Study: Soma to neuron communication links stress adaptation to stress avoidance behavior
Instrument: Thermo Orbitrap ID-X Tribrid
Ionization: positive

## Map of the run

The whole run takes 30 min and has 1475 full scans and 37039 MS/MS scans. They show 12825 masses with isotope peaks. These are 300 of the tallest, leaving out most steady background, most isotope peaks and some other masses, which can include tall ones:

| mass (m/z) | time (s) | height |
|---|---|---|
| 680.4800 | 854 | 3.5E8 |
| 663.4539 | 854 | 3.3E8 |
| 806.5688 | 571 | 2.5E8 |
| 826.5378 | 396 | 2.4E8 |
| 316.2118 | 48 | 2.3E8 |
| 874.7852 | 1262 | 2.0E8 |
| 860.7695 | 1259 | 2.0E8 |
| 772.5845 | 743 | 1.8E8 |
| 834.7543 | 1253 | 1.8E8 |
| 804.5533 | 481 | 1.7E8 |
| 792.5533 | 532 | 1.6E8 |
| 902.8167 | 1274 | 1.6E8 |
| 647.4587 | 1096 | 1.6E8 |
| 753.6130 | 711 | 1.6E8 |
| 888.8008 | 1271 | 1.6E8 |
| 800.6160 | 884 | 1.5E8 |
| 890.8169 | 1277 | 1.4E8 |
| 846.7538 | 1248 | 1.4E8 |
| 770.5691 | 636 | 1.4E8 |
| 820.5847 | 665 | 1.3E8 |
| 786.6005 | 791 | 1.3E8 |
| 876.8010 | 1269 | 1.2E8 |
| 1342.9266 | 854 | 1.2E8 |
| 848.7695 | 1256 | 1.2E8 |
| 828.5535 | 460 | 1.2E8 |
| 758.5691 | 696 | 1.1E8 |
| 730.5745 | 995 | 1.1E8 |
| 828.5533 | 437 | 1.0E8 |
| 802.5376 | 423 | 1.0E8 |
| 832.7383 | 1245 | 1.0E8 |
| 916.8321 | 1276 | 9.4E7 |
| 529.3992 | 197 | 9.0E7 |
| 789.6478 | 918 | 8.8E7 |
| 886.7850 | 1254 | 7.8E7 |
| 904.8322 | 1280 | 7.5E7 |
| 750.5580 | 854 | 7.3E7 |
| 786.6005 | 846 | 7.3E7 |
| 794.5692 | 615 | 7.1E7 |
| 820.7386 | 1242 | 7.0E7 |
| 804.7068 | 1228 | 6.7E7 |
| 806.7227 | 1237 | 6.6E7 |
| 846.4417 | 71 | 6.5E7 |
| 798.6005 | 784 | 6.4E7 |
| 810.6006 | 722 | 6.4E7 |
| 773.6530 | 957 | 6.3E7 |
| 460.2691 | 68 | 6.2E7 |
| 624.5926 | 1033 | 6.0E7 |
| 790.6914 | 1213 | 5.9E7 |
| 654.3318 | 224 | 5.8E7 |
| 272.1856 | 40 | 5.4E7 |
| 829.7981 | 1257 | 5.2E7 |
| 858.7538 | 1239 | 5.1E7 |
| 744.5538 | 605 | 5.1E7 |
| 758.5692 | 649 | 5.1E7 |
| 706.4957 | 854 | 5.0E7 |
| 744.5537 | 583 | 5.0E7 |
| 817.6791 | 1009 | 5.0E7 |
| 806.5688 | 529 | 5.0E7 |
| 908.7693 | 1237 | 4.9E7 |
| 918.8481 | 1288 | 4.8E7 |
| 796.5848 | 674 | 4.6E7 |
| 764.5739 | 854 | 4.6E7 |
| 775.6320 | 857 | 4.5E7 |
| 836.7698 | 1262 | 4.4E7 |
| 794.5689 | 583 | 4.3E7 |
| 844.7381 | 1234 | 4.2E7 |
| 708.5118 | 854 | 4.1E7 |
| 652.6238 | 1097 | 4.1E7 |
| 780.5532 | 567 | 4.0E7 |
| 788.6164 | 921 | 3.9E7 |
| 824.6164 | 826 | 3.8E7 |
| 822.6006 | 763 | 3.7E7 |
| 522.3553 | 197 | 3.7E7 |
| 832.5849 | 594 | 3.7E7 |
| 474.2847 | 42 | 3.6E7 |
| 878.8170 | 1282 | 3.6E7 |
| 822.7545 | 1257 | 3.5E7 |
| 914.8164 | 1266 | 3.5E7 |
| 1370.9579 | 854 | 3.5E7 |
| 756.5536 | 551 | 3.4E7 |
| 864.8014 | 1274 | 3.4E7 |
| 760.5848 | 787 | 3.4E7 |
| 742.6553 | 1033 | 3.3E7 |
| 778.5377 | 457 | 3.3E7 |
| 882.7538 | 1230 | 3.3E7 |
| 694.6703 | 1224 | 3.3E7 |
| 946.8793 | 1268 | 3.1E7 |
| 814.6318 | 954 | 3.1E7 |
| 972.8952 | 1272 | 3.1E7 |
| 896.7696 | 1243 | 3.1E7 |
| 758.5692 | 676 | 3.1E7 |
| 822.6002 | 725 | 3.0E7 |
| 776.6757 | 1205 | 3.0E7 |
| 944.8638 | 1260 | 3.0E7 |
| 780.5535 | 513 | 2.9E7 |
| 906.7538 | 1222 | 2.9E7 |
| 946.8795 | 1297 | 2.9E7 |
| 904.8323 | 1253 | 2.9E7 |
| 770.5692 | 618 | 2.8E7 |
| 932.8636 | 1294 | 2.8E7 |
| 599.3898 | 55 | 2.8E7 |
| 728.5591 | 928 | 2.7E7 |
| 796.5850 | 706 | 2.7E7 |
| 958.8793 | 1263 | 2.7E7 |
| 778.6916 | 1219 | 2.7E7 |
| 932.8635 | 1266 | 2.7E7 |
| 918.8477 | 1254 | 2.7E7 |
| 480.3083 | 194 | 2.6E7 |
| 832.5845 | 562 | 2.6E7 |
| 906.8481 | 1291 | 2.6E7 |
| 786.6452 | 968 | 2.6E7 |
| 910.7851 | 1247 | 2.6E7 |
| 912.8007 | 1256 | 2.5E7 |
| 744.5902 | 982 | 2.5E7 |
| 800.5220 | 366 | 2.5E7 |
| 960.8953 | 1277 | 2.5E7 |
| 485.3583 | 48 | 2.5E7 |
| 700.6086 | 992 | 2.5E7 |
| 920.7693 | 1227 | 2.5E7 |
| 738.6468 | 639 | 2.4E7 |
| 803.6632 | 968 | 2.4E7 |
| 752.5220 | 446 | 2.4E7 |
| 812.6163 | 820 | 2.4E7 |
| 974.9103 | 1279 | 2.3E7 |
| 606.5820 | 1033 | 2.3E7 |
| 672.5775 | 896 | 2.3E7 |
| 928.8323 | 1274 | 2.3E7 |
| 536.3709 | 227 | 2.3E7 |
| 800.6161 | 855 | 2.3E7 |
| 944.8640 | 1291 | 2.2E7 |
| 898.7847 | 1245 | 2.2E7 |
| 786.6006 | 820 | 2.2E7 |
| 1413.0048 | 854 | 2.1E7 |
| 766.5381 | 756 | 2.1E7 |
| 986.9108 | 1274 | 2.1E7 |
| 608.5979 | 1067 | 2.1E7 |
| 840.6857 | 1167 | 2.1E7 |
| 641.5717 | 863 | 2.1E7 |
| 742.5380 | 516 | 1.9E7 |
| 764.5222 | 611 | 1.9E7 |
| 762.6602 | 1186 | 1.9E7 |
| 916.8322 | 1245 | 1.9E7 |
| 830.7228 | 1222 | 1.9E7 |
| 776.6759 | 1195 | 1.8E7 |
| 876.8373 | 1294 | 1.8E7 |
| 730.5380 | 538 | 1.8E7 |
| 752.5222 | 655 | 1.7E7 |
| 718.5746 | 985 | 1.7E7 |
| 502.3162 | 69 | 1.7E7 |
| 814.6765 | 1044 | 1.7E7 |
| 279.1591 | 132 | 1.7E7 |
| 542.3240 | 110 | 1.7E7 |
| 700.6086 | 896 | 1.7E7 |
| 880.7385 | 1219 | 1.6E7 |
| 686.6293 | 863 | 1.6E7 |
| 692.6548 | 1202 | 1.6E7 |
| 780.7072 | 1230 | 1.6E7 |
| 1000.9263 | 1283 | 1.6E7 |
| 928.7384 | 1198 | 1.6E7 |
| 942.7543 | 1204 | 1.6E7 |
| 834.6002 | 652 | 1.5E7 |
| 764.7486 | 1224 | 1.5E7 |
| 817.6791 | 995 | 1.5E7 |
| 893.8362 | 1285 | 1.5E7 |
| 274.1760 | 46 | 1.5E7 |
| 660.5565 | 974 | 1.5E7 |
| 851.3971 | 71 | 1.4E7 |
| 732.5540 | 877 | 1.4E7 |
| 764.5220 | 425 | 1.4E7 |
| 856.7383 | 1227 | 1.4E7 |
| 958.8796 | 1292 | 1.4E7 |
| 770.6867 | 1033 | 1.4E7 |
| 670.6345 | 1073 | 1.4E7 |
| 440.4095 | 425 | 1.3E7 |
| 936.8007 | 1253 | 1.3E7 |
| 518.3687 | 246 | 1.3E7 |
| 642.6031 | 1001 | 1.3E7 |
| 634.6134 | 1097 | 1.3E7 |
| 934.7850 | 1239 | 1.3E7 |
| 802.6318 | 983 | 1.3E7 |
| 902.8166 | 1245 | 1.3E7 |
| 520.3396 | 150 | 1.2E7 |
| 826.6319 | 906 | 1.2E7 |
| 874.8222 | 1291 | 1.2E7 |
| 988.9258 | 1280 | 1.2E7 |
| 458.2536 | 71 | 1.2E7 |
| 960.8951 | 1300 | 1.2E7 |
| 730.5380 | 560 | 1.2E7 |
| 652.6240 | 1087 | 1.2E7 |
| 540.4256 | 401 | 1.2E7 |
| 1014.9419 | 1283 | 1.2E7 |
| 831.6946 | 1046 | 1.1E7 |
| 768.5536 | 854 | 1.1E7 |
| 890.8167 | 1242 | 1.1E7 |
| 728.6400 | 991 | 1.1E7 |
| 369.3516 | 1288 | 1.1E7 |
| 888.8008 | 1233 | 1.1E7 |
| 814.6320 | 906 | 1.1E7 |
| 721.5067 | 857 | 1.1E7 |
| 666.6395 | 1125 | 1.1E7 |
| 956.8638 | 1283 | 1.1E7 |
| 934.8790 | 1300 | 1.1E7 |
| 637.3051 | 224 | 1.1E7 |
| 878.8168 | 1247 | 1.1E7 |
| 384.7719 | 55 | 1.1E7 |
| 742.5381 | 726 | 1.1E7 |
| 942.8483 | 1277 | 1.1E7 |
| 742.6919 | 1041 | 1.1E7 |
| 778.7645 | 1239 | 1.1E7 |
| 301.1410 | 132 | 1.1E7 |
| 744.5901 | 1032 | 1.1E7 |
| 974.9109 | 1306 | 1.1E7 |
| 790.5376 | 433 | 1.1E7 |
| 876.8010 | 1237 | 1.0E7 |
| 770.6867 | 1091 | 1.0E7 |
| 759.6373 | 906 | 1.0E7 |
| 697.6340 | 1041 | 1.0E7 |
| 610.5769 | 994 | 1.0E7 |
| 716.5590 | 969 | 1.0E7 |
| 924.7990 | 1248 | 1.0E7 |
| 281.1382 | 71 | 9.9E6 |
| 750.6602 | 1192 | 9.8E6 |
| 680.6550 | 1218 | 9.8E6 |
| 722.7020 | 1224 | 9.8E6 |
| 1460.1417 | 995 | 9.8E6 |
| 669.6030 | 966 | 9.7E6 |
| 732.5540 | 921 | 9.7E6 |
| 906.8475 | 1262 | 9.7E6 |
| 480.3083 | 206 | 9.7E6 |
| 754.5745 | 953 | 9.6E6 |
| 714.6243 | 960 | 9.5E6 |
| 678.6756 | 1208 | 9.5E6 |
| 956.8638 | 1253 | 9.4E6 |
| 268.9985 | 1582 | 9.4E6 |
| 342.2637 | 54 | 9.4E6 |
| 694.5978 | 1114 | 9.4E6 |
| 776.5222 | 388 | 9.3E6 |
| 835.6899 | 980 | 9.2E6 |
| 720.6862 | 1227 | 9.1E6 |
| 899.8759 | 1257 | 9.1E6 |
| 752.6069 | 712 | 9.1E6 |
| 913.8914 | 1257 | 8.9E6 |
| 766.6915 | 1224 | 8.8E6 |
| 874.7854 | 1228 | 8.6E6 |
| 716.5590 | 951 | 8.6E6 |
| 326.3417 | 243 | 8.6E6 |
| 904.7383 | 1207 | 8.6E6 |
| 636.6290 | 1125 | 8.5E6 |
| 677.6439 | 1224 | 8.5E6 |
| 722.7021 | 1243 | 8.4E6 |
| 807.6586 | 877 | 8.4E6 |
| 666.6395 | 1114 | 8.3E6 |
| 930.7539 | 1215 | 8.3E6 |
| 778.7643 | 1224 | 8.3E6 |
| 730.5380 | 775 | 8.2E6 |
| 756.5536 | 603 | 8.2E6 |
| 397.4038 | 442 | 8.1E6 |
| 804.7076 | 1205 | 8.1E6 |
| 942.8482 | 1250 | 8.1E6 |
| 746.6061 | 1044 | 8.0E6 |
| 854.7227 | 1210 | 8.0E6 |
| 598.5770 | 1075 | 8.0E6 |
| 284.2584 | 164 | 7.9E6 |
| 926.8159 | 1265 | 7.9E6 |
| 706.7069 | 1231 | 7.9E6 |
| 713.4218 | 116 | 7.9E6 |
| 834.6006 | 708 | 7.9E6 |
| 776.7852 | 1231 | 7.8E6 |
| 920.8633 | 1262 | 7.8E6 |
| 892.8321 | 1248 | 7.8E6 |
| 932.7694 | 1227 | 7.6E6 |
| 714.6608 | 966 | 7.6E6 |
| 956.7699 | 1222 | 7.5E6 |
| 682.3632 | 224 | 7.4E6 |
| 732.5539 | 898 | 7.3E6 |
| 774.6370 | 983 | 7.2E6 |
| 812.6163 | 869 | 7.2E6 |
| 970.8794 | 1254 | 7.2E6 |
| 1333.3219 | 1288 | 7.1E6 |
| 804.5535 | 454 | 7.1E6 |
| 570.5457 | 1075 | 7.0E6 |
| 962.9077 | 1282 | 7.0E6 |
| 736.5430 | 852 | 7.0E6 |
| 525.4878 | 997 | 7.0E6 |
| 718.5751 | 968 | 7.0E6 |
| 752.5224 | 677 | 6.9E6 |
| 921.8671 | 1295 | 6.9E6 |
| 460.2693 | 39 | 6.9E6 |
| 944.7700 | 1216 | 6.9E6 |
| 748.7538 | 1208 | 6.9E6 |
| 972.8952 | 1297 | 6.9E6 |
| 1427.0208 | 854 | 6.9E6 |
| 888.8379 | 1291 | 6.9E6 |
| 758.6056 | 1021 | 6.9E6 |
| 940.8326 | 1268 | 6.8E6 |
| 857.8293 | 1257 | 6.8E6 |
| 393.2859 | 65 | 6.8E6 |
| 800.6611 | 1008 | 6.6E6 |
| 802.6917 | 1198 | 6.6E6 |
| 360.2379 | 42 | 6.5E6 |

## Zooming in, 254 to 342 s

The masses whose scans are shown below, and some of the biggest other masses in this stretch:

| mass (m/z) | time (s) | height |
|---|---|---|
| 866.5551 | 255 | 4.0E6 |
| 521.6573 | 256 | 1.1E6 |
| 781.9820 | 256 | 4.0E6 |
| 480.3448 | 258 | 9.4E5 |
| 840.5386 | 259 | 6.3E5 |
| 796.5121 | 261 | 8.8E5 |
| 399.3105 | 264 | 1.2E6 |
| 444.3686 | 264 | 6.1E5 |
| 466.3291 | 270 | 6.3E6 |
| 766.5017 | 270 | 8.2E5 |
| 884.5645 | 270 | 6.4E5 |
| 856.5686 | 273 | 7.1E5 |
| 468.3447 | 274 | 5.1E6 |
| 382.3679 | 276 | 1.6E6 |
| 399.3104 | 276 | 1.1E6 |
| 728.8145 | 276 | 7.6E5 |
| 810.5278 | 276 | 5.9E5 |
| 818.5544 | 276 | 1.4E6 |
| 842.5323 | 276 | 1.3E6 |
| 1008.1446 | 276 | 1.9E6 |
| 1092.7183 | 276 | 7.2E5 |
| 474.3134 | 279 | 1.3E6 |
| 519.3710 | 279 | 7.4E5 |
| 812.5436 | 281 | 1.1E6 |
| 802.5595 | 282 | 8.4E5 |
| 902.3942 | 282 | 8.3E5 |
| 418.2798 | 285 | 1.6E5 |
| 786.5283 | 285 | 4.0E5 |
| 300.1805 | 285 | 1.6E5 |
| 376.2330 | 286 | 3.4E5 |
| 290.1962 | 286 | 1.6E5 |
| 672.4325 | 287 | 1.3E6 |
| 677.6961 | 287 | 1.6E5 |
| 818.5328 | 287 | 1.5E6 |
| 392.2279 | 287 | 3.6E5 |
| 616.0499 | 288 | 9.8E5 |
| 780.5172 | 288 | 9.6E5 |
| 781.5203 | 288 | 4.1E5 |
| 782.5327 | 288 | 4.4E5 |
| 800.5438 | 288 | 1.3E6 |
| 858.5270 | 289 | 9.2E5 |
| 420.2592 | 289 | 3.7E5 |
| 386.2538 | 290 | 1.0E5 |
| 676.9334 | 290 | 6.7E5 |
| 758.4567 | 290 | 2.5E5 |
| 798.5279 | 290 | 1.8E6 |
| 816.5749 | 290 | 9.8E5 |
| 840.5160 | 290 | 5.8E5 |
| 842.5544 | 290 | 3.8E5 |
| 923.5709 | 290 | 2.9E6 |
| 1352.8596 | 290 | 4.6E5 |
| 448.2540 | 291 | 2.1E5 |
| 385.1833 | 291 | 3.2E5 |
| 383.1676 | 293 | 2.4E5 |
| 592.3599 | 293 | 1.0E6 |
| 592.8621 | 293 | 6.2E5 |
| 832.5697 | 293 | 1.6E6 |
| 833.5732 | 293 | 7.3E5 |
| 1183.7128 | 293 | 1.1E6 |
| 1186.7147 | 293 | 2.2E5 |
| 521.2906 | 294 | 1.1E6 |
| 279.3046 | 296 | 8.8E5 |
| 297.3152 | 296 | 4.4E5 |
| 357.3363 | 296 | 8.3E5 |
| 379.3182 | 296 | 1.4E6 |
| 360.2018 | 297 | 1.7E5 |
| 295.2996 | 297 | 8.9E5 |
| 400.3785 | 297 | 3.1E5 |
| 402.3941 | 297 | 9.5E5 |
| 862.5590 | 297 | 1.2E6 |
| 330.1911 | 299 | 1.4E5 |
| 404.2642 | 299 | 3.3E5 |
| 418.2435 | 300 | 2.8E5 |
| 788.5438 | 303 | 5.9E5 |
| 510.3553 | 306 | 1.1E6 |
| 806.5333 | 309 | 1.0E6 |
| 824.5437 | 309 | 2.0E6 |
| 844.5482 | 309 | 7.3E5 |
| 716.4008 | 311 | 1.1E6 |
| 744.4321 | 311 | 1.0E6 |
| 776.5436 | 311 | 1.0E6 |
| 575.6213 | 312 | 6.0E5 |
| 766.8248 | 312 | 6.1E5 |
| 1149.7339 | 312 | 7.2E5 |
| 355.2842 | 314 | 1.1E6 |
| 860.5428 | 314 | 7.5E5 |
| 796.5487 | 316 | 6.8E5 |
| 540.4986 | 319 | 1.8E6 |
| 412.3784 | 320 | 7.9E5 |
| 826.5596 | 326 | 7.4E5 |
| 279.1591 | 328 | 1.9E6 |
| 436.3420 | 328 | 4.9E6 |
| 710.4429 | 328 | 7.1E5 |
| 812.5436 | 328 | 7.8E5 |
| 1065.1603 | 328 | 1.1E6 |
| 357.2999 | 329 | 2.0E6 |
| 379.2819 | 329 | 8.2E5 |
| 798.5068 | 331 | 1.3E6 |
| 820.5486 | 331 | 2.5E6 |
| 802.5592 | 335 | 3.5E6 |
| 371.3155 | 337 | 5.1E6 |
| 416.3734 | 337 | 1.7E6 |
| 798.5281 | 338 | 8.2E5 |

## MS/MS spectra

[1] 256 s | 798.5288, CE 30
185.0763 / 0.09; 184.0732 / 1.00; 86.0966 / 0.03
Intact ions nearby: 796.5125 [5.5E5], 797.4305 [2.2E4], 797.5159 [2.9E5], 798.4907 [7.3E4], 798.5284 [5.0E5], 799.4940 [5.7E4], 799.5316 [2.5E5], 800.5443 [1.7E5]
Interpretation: Ion C43H77NO10P+, likely [M+H]+ of C43H76NO10P; structure open. Class: Glycerophospholipids.
Fragment ions: 184.0732: C5H15NO4P+
Possible structures for C43H76NO10P [M+H]+ (probability): CCCCCCCCCCCCCCC(=O)OCC(COP(=O)([O-])OCC[N+](C)(C)C)OC(=O)CCCC=CCC1C=CC(=O)C1C=CC(O)CCCCC, p=0.15 | CCCCCCCCCCCCCCC(=O)OC(COC(=O)CCCC=CCC1C=CC(=O)C1C=CC(O)CCCCC)COP(=O)([O-])OCC[N+](C)(C)C, p=0.07 | not listed, p=0.78

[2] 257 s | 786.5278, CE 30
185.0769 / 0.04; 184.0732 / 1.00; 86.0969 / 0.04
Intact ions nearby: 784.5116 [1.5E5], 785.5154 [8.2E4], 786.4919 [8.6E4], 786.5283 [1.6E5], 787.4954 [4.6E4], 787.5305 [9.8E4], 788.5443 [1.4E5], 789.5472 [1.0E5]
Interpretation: Best ion formula, uncertain: C42H77NO10P+. Class: Glycerophospholipids.
Fragment ions: 184.0732: C5H15NO4P+

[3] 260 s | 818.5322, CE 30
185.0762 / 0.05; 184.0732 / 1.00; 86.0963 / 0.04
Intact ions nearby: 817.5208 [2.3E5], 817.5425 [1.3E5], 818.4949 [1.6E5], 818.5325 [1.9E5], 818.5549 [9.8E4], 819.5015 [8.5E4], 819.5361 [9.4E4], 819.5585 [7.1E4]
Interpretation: Lipid PC 38:8;O (C46H76NO9P, [M+H]+); chains and positions are not fixed.
Fragment ions: 184.0732: C5H15NO4P+

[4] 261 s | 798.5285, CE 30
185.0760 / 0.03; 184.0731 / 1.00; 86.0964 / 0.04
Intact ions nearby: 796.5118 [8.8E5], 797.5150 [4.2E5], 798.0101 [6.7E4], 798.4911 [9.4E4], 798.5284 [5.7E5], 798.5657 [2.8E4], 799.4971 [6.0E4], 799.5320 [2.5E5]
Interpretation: Ion C43H77NO10P+, likely [M+H]+ of C43H76NO10P; structure open. Class: Glycerophospholipids.
Fragment ions: 184.0731: C5H15NO4P+ | 86.0964: C5H12N+
Possible structures for C43H76NO10P [M+H]+ (probability): CCCCCCCCCCCCCCC(=O)OCC(COP(=O)([O-])OCC[N+](C)(C)C)OC(=O)CCCC=CCC1C=CC(=O)C1C=CC(O)CCCCC, p=0.15 | CCCCCCCCCCCCCCC(=O)OC(COC(=O)CCCC=CCC1C=CC(=O)C1C=CC(O)CCCCC)COP(=O)([O-])OCC[N+](C)(C)C, p=0.07 | not listed, p=0.78

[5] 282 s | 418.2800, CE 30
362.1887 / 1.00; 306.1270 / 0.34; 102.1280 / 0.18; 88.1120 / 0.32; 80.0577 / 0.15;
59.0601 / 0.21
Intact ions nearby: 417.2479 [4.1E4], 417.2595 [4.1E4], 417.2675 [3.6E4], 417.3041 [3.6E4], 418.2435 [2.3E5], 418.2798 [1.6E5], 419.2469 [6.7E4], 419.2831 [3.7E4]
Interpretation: Best ion formula, uncertain: C21H40NO7+. A better scan would help confirm this. Much of the strong signal is not assigned to this ion. The spectrum may be mixed.

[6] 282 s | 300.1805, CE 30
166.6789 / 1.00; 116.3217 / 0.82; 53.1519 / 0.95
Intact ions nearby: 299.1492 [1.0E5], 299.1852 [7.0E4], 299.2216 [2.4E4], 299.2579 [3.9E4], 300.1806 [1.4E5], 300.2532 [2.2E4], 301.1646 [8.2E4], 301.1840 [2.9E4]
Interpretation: Best ion formula, uncertain: C15H26NO5+. A better scan would help confirm this. Much of the strong signal is not assigned to this ion.

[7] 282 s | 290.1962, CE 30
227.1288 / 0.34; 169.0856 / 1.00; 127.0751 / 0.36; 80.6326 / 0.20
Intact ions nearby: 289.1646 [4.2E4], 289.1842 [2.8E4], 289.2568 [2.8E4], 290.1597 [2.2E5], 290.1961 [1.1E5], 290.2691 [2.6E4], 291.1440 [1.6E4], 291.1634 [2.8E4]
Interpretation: Best ion formula, uncertain: C14H28NO5+. A better scan would help confirm this. Much of the strong signal is not assigned to this ion. The spectrum may be mixed.

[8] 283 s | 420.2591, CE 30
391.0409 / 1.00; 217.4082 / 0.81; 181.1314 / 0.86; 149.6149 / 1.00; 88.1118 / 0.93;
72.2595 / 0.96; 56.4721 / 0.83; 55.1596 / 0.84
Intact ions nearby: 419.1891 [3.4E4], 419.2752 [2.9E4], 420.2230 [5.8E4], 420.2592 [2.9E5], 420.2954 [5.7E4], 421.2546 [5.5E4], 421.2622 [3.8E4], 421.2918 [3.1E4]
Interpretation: Best ion formula, uncertain: C20H38NO8+. A better scan would help confirm this. Much of the strong signal is not assigned to this ion.

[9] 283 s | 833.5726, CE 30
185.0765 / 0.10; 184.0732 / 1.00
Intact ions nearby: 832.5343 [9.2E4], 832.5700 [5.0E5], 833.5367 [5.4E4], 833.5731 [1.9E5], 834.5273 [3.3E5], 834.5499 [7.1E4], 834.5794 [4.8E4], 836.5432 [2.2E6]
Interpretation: Best ion formula, uncertain: C44H83NO11P+. What was isolated is the M+1 isotope of that ion.

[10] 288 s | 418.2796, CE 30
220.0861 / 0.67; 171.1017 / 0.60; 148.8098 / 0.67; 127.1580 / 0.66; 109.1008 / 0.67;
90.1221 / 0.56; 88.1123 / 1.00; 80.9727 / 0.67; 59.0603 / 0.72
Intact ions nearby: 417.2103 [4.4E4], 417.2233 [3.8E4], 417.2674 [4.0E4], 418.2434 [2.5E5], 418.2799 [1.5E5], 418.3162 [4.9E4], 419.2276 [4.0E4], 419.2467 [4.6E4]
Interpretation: Best ion formula, uncertain: C21H40NO7+. A better scan would help confirm this. Much of the strong signal is not assigned to this ion. The spectrum may be mixed.

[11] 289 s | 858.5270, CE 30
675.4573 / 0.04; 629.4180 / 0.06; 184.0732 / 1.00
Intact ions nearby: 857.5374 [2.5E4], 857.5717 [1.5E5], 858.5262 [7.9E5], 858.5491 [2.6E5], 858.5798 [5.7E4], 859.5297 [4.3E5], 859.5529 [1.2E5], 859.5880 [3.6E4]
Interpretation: Best ion formula, uncertain: C46H78NNaO10P+. Class: Glycerophospholipids. This ion alone may not settle the call.

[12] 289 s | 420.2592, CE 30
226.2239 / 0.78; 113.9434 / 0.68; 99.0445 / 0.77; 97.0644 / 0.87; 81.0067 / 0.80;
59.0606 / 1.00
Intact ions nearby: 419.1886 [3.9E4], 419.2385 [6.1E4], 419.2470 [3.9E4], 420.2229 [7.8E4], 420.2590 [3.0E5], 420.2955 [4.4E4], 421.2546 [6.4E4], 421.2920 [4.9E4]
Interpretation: Best ion formula, uncertain: C20H38NO8+. A better scan would help confirm this. Much of the strong signal is not assigned to this ion.

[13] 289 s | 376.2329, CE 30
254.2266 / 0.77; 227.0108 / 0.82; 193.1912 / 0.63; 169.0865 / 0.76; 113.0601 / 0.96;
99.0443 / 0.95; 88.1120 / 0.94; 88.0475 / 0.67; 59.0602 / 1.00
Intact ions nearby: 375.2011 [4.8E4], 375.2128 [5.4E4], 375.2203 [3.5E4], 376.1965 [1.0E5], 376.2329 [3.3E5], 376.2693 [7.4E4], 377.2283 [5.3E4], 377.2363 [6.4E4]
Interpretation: Best ion formula, uncertain: C18H34NO7+. A better scan would help confirm this. Much of the strong signal is not assigned to this ion.

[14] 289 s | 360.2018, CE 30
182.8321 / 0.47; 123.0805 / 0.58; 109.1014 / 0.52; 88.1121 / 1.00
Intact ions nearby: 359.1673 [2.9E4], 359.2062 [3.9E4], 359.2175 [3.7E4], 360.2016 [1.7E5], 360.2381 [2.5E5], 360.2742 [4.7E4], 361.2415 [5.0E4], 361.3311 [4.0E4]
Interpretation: Best ion formula, uncertain: C17H30NO7+. This ion alone may not settle the call. The spectrum may be mixed.
Fragment ions: 123.0805: C8H11O+ | 109.1014: C8H13+ | 88.1121: C5H14N+

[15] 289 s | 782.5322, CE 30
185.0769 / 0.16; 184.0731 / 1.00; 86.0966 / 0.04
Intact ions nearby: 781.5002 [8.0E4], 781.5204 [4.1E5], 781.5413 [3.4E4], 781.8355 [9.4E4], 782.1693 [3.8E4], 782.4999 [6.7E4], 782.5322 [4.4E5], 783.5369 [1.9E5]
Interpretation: Best ion formula, uncertain: C43H77NO9P+.
Fragment ions: 184.0731: C5H15NO4P+

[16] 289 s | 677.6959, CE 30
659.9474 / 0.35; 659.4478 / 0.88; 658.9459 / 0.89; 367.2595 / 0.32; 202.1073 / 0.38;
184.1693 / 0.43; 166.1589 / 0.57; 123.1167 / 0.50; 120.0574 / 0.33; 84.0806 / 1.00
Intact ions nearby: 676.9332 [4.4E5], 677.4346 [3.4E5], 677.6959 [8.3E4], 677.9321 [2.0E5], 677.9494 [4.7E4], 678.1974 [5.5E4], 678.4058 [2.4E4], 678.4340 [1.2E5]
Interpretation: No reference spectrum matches. No confident formula. Fragments with one fitting formula: 166.1589 C11H20N+, 123.1167 C9H15+, 84.0806 C5H10N+. Possible markers: 84.0806 (lysine or pipecolate immonium). The spectrum may be mixed.

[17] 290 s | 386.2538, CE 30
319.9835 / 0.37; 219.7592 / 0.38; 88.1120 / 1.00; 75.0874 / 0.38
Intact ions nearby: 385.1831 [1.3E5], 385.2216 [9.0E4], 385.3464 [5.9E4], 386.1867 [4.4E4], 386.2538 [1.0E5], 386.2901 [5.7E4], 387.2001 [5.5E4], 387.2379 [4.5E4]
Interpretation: Best ion formula, uncertain: C20H36NO6+. A better scan would help confirm this. Much of the strong signal is not assigned to this ion. The spectrum may be mixed.

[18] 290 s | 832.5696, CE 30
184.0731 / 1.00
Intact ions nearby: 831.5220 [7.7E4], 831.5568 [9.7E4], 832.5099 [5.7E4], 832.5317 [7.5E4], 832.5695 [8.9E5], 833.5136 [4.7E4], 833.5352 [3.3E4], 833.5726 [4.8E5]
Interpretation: Best ion formula, uncertain: C44H83NO11P+. Class: Glycerophospholipids.
Fragment ions: 184.0731: C5H15NO4P+
Possible structures for C44H82NO11P [M+H]+ (probability): p-isopgf2-pc, CCCCCCCCCCCCCCCC(=O)OCC(COP(=O)([O-])OCC[N+](C)(C)C)OC(=O)CCCC=CCC1C(O)CC(O)C1C=CC(O)CCCCC, p=0.10 | CCCCCCCCCCCCCCCC(=O)OC(COC(=O)CCCCCCC1C(O)CC(=O)C1C=CC(O)CCCCC)COP(=O)([O-])OCC[N+](C)(C)C, p=0.03 | not listed, p=0.87

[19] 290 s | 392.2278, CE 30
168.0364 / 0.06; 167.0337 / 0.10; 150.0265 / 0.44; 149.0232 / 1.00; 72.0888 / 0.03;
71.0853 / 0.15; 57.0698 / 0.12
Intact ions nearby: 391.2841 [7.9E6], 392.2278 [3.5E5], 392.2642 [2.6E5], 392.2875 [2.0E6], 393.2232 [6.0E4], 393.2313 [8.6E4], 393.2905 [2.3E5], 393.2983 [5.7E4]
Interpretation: Best ion formula, uncertain: C18H34NO8+. This spectrum alone may not be enough to confirm it. The spectrum may be mixed.
Fragment ions: 167.0337: C8H7O4+ | 149.0232: C8H5O3+ | 71.0853: C5H11+ | 57.0698: C4H9+

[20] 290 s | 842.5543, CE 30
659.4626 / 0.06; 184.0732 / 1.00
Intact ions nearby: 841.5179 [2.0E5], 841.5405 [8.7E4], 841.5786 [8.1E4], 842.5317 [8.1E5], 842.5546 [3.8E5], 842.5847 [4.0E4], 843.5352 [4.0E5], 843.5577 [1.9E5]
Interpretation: Best ion formula, uncertain: C45H81NO11P+. The spectrum may be mixed.
Fragment ions: 659.4626: C36H68O8P+ | 184.0732: C5H15NO4P+

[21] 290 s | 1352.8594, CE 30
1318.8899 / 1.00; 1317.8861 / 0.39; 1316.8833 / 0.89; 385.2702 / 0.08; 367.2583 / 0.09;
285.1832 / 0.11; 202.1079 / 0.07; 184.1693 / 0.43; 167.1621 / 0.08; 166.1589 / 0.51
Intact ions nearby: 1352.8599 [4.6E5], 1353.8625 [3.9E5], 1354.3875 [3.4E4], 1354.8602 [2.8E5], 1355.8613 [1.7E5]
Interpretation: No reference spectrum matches. No confident formula. Mass differences fit HCl to 1316.8833. Fragments with one fitting formula: 166.1589 C11H20N+.

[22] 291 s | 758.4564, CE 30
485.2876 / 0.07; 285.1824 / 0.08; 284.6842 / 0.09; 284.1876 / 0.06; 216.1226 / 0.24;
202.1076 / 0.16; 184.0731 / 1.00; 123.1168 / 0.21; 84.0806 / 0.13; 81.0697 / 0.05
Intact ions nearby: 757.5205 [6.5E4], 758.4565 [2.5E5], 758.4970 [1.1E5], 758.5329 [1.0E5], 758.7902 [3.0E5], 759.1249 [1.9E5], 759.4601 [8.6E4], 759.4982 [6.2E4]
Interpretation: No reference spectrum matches. No confident formula. Fragments with one fitting formula: 123.1168 C9H15+, 84.0806 C5H10N+, 81.0697 C6H9+. The spectrum may be mixed.

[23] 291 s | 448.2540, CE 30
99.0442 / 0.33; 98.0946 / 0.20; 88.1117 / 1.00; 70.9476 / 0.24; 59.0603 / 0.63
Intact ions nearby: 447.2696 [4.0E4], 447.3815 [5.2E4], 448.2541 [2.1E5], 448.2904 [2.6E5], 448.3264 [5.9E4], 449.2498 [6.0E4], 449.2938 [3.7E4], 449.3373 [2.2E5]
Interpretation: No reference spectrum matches. No confident formula. Fragments with one fitting formula: 99.0442 C5H7O2+, 88.1117 C5H14N+, 59.0603 C2H7N2+. The spectrum may be mixed.

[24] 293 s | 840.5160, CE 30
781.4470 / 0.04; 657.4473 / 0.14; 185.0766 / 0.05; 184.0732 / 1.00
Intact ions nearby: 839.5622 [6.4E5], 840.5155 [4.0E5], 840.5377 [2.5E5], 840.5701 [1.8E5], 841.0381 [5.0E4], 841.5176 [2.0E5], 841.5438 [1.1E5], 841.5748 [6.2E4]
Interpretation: This mass peaks at the same time as that of scan 3, and together they fit one molecule, C46H76NO9P, as [M+H]+ there and [M+Na]+ here. So this ion is probably C46H76NNaO9P+.

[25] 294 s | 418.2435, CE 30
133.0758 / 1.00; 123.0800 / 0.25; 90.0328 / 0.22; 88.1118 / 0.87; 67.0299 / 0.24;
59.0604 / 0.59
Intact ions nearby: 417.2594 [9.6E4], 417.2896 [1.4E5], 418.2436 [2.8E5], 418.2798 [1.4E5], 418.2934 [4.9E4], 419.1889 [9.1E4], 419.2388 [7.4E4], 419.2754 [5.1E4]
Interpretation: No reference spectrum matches. No confident formula. Fragments with one fitting formula: 133.0758 C8H9N2+, 123.0800 C8H11O+, 88.1118 C5H14N+, 59.0604 C2H7N2+. The spectrum may be mixed.

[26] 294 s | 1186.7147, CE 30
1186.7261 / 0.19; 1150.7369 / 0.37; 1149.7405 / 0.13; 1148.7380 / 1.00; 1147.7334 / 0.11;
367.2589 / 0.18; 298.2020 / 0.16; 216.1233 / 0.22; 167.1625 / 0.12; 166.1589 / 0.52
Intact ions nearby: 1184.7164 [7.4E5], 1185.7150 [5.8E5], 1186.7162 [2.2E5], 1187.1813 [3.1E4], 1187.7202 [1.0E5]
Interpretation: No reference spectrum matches. No confident formula. Mass differences fit HCl to 1150.7369. Fragments with one fitting formula: 166.1589 C11H20N+.

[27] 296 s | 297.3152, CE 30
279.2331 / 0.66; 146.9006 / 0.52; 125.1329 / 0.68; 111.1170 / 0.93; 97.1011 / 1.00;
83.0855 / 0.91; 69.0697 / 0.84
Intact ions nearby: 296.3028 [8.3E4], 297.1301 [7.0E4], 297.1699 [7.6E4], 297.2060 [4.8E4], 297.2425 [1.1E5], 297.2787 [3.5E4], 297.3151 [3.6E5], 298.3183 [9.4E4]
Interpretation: Ion C20H41O+, likely [M+H]+ of C20H40O; structure open.
Fragment ions: 125.1329: C9H17+ | 111.1170: C8H15+ | 97.1011: C7H13+ | 83.0855: C6H11+ | 69.0697: C5H9+
Possible structures for C20H40O [M+H]+ (probability): phytol, CC(=CCO)CCCC(C)CCCC(C)CCCC(C)C, p=0.29 | 17-methylnonadecan-2-one, CCC(C)CCCCCCCCCCCCCCC(C)=O, p=0.12 | 10-methylnonadecan-2-one, CCCCCCCCCC(C)CCCCCCCC(C)=O, p=0.10 | 13-methylnonadecan-2-one, CCCCCCC(C)CCCCCCCCCCC(C)=O, p=0.07 | 2-eicosanone, CCCCCCCCCCCCCCCCCCC(C)=O, p=0.07 | not listed, p=0.35

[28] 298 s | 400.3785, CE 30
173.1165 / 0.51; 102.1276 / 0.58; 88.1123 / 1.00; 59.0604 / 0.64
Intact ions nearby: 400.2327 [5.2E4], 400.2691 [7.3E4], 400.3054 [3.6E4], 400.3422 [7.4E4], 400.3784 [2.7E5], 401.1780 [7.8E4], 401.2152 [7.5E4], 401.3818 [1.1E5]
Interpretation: Composition C24H50NO3+; not identified further.
Fragment ions: 173.1165: C9H17O3+ | 102.1276: C6H16N+ | 88.1123: C5H14N+

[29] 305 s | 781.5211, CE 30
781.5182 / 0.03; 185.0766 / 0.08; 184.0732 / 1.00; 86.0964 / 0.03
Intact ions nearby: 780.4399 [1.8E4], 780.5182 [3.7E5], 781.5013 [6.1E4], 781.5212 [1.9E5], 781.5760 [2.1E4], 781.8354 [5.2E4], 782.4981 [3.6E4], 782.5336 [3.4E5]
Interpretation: A weak lead: PS O-37:6, C43H74NO9P, [M+H]+. What was isolated is the M+1 isotope of that ion.

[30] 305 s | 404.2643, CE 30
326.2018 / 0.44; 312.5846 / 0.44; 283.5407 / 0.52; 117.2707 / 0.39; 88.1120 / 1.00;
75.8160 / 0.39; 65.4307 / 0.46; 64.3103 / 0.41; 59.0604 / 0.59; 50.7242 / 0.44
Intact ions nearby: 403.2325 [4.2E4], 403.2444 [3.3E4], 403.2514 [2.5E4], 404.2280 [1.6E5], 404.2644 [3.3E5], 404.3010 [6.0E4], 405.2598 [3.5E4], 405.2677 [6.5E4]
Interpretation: Best ion formula, uncertain: C20H38NO7+. A better scan would help confirm this. Much of the strong signal is not assigned to this ion.

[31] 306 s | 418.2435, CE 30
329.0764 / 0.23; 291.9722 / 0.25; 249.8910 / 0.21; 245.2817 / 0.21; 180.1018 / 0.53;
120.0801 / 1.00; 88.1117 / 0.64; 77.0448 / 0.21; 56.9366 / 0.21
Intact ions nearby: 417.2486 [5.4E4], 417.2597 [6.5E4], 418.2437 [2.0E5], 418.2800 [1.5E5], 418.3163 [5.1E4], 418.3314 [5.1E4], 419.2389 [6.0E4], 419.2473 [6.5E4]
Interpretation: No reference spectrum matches. Candidate ion formulas, none certain: C20H36NO8+ 0.55. Fragments with one fitting formula: 120.0801 C8H10N+, 88.1117 C5H14N+. Possible markers: 120.0801 (phenylalanine immonium). The spectrum may be mixed.

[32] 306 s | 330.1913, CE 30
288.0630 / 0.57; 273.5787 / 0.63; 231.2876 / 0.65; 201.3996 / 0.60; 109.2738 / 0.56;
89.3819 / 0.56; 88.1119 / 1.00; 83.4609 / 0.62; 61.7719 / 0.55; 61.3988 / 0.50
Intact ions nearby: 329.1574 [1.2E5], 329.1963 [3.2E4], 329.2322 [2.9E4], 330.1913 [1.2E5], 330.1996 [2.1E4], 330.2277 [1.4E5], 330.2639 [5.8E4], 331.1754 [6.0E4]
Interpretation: Best ion formula, uncertain: C16H28NO6+. A better scan would help confirm this. Much of the strong signal is not assigned to this ion. The spectrum may be mixed.

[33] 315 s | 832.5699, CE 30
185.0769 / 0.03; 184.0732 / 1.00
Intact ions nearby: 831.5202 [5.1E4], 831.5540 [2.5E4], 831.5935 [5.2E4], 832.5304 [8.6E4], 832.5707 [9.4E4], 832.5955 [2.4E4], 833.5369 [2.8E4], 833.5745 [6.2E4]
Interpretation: Best ion formula, uncertain: C44H83NO11P+. The spectrum may be mixed.
Fragment ions: 184.0732: C5H15NO4P+
Possible structures for C44H82NO11P [M+H]+ (probability): p-isopgf2-pc, CCCCCCCCCCCCCCCC(=O)OCC(COP(=O)([O-])OCC[N+](C)(C)C)OC(=O)CCCC=CCC1C(O)CC(O)C1C=CC(O)CCCCC, p=0.10 | CCCCCCCCCCCCCCCC(=O)OC(COC(=O)CCCCCCC1C(O)CC(=O)C1C=CC(O)CCCCC)COP(=O)([O-])OCC[N+](C)(C)C, p=0.03 | not listed, p=0.87

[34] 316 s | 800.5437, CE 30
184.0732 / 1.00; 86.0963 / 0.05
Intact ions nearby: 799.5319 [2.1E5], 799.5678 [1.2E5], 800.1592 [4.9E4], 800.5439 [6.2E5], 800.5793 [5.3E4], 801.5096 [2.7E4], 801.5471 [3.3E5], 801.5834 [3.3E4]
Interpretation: Ion C43H79NO10P+, likely [M+H]+ of C43H78NO10P; structure open. Class: Glycerophospholipids.
Fragment ions: 184.0732: C5H15NO4P+ | 86.0963: C5H12N+

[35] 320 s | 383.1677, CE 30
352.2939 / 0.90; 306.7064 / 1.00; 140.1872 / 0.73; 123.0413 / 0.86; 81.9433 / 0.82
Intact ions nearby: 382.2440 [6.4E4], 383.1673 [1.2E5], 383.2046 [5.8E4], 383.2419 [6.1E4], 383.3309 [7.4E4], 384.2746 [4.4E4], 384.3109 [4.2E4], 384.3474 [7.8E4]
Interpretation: Best ion formula, uncertain: C17H28NaO8+. This ion alone may not settle the call. The spectrum may be mixed.

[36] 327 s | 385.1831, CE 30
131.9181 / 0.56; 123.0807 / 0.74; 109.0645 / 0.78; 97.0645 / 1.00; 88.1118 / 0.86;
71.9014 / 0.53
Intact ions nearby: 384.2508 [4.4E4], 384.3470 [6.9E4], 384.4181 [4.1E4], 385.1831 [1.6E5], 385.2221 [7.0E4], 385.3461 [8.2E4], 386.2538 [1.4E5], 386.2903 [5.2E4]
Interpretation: Best ion formula, uncertain: C17H30NaO8+. This ion alone may not settle the call. The spectrum may be mixed.
Fragment ions: 123.0807: C8H11O+ | 109.0645: C7H9O+ | 97.0645: C6H9O+

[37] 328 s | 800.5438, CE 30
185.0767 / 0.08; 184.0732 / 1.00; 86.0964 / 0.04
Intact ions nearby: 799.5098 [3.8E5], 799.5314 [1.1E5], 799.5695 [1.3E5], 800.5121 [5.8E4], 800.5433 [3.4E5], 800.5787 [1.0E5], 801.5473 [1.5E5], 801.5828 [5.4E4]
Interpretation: Ion C43H79NO10P+, likely [M+H]+ of C43H78NO10P; structure open. Class: Glycerophospholipids.
Fragment ions: 184.0732: C5H15NO4P+

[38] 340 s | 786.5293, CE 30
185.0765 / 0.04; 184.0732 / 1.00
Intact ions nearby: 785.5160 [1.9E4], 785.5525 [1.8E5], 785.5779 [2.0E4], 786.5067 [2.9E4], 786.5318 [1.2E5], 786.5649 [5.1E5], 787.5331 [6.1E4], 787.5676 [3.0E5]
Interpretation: Best ion formula, uncertain: C42H77NO10P+. Class: Glycerophospholipids. The spectrum may be mixed.
Fragment ions: 184.0732: C5H15NO4P+

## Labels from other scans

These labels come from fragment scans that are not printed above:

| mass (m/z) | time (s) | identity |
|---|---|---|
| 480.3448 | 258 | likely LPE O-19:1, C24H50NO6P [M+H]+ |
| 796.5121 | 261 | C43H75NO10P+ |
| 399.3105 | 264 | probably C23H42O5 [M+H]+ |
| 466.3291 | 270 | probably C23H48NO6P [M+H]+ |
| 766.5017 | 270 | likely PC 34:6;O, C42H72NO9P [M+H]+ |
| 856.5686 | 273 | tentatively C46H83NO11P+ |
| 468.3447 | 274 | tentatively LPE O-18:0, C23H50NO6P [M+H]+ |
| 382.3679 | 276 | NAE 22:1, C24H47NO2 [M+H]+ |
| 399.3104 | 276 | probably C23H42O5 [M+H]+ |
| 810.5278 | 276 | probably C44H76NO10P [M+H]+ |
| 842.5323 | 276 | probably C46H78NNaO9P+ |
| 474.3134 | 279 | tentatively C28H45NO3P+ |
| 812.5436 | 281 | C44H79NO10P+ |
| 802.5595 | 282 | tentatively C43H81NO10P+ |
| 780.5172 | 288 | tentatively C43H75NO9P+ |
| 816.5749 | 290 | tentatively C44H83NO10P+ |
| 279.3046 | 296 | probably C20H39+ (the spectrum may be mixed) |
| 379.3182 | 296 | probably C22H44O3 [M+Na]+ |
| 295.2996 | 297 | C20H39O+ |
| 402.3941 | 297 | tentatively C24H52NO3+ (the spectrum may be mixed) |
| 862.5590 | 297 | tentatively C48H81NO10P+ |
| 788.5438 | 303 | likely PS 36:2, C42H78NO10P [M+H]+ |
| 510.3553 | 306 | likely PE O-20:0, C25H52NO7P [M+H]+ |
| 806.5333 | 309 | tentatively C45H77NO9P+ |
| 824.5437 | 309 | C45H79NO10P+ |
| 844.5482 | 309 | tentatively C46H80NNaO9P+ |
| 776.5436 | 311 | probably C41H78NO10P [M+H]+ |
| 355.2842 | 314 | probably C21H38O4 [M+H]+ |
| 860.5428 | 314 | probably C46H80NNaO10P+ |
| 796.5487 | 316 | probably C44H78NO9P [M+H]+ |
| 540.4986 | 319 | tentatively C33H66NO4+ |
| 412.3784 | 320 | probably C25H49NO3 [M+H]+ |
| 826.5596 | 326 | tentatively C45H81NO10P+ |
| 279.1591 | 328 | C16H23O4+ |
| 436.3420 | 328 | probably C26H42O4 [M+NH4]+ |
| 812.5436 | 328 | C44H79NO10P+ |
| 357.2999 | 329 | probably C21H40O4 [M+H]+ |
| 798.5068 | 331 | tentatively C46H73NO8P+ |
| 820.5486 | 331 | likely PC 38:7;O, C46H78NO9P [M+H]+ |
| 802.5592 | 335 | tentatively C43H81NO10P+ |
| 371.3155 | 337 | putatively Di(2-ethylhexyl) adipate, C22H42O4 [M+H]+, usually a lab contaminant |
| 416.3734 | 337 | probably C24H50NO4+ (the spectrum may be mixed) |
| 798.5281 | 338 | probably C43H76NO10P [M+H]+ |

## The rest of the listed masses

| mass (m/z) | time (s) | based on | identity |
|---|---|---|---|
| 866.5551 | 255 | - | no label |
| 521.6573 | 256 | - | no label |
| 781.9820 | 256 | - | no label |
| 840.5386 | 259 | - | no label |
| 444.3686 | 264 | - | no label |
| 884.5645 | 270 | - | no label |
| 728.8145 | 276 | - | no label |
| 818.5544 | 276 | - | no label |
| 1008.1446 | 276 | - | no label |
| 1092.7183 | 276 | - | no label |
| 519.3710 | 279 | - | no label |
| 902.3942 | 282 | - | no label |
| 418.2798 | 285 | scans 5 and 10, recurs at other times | tentatively C21H40NO7+ (the spectrum may be mixed) (perhaps background, or a peak's tail) |
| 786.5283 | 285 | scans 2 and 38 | tentatively C42H77NO10P+ |
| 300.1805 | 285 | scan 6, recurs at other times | tentatively C15H26NO5+ (the spectrum may be mixed) (perhaps background, or a peak's tail) |
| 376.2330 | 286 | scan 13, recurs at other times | tentatively C18H34NO7+ (the spectrum may be mixed) (perhaps background, or a peak's tail) |
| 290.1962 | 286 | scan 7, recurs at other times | tentatively C14H28NO5+ (the spectrum may be mixed) (perhaps background, or a peak's tail) |
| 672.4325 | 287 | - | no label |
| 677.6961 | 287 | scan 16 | no label |
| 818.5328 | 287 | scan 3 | PC 38:8;O, C46H76NO9P [M+H]+ |
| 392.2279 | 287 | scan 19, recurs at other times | tentatively C18H34NO8+ (the spectrum may be mixed) (perhaps background, or a peak's tail) |
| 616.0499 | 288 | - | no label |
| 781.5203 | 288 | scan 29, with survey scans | probably an isotope peak of 780.5172 |
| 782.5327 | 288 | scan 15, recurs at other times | tentatively C43H77NO9P+ (perhaps background, or a peak's tail) |
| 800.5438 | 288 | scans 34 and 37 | probably C43H78NO10P [M+H]+ |
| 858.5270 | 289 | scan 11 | tentatively C46H78NNaO10P+ |
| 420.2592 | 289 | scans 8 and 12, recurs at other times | tentatively C20H38NO8+ (the spectrum may be mixed) (perhaps background, or a peak's tail) |
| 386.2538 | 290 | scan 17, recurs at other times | tentatively C20H36NO6+ (the spectrum may be mixed) (perhaps background, or a peak's tail) |
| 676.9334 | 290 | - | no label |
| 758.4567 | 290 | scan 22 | no label |
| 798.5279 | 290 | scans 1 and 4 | probably C43H76NO10P [M+H]+ |
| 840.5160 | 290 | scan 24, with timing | probably [M+Na]+ of the molecule that gives 818.5328 (PC 38:8;O) |
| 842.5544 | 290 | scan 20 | tentatively C45H81NO11P+ (the spectrum may be mixed) |
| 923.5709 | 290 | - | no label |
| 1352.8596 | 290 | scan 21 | no label |
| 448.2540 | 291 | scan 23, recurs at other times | no label (perhaps background, or a peak's tail) |
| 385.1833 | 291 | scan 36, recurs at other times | tentatively C17H30NaO8+ (the spectrum may be mixed) (perhaps background, or a peak's tail) |
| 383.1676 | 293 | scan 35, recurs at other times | tentatively C17H28NaO8+ (the spectrum may be mixed) (perhaps background, or a peak's tail) |
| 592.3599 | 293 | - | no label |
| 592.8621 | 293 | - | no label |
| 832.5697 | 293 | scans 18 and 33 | tentatively C44H83NO11P+ |
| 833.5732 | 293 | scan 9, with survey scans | probably an isotope peak of 832.5697 |
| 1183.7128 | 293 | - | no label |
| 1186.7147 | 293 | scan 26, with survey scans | probably an isotope peak of 1183.7128 |
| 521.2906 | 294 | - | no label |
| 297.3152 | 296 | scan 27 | probably C20H40O [M+H]+ |
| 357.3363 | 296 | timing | probably [M+H]+ of the molecule that gives 379.3182 (C22H44O3) |
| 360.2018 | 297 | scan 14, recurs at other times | tentatively C17H30NO7+ (the spectrum may be mixed) (perhaps background, or a peak's tail) |
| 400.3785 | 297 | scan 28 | C24H50NO3+ |
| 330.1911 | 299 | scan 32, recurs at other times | tentatively C16H28NO6+ (the spectrum may be mixed) (perhaps background, or a peak's tail) |
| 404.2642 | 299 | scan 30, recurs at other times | tentatively C20H38NO7+ (the spectrum may be mixed) (perhaps background, or a peak's tail) |
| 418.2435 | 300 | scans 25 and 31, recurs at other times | no label (perhaps background, or a peak's tail) |
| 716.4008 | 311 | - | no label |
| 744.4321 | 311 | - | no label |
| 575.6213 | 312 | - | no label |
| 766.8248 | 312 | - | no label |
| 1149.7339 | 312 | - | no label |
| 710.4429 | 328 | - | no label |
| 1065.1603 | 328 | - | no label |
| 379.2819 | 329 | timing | probably [M+Na]+ of the molecule that gives 357.2999 (C21H40O4) |

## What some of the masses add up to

- At 287 s, 2 masses probably come from one molecule, PC 38:8;O (C46H76NO9P): 818.5328 [M+H]+ and 840.5160 [M+Na]+.
- At 296 s, 2 masses probably come from one molecule, C22H44O3: 379.3182 [M+Na]+ and 357.3363 [M+H]+.
- At 329 s, 2 masses probably come from one molecule, C21H40O4: 357.2999 [M+H]+ and 379.2819 [M+Na]+.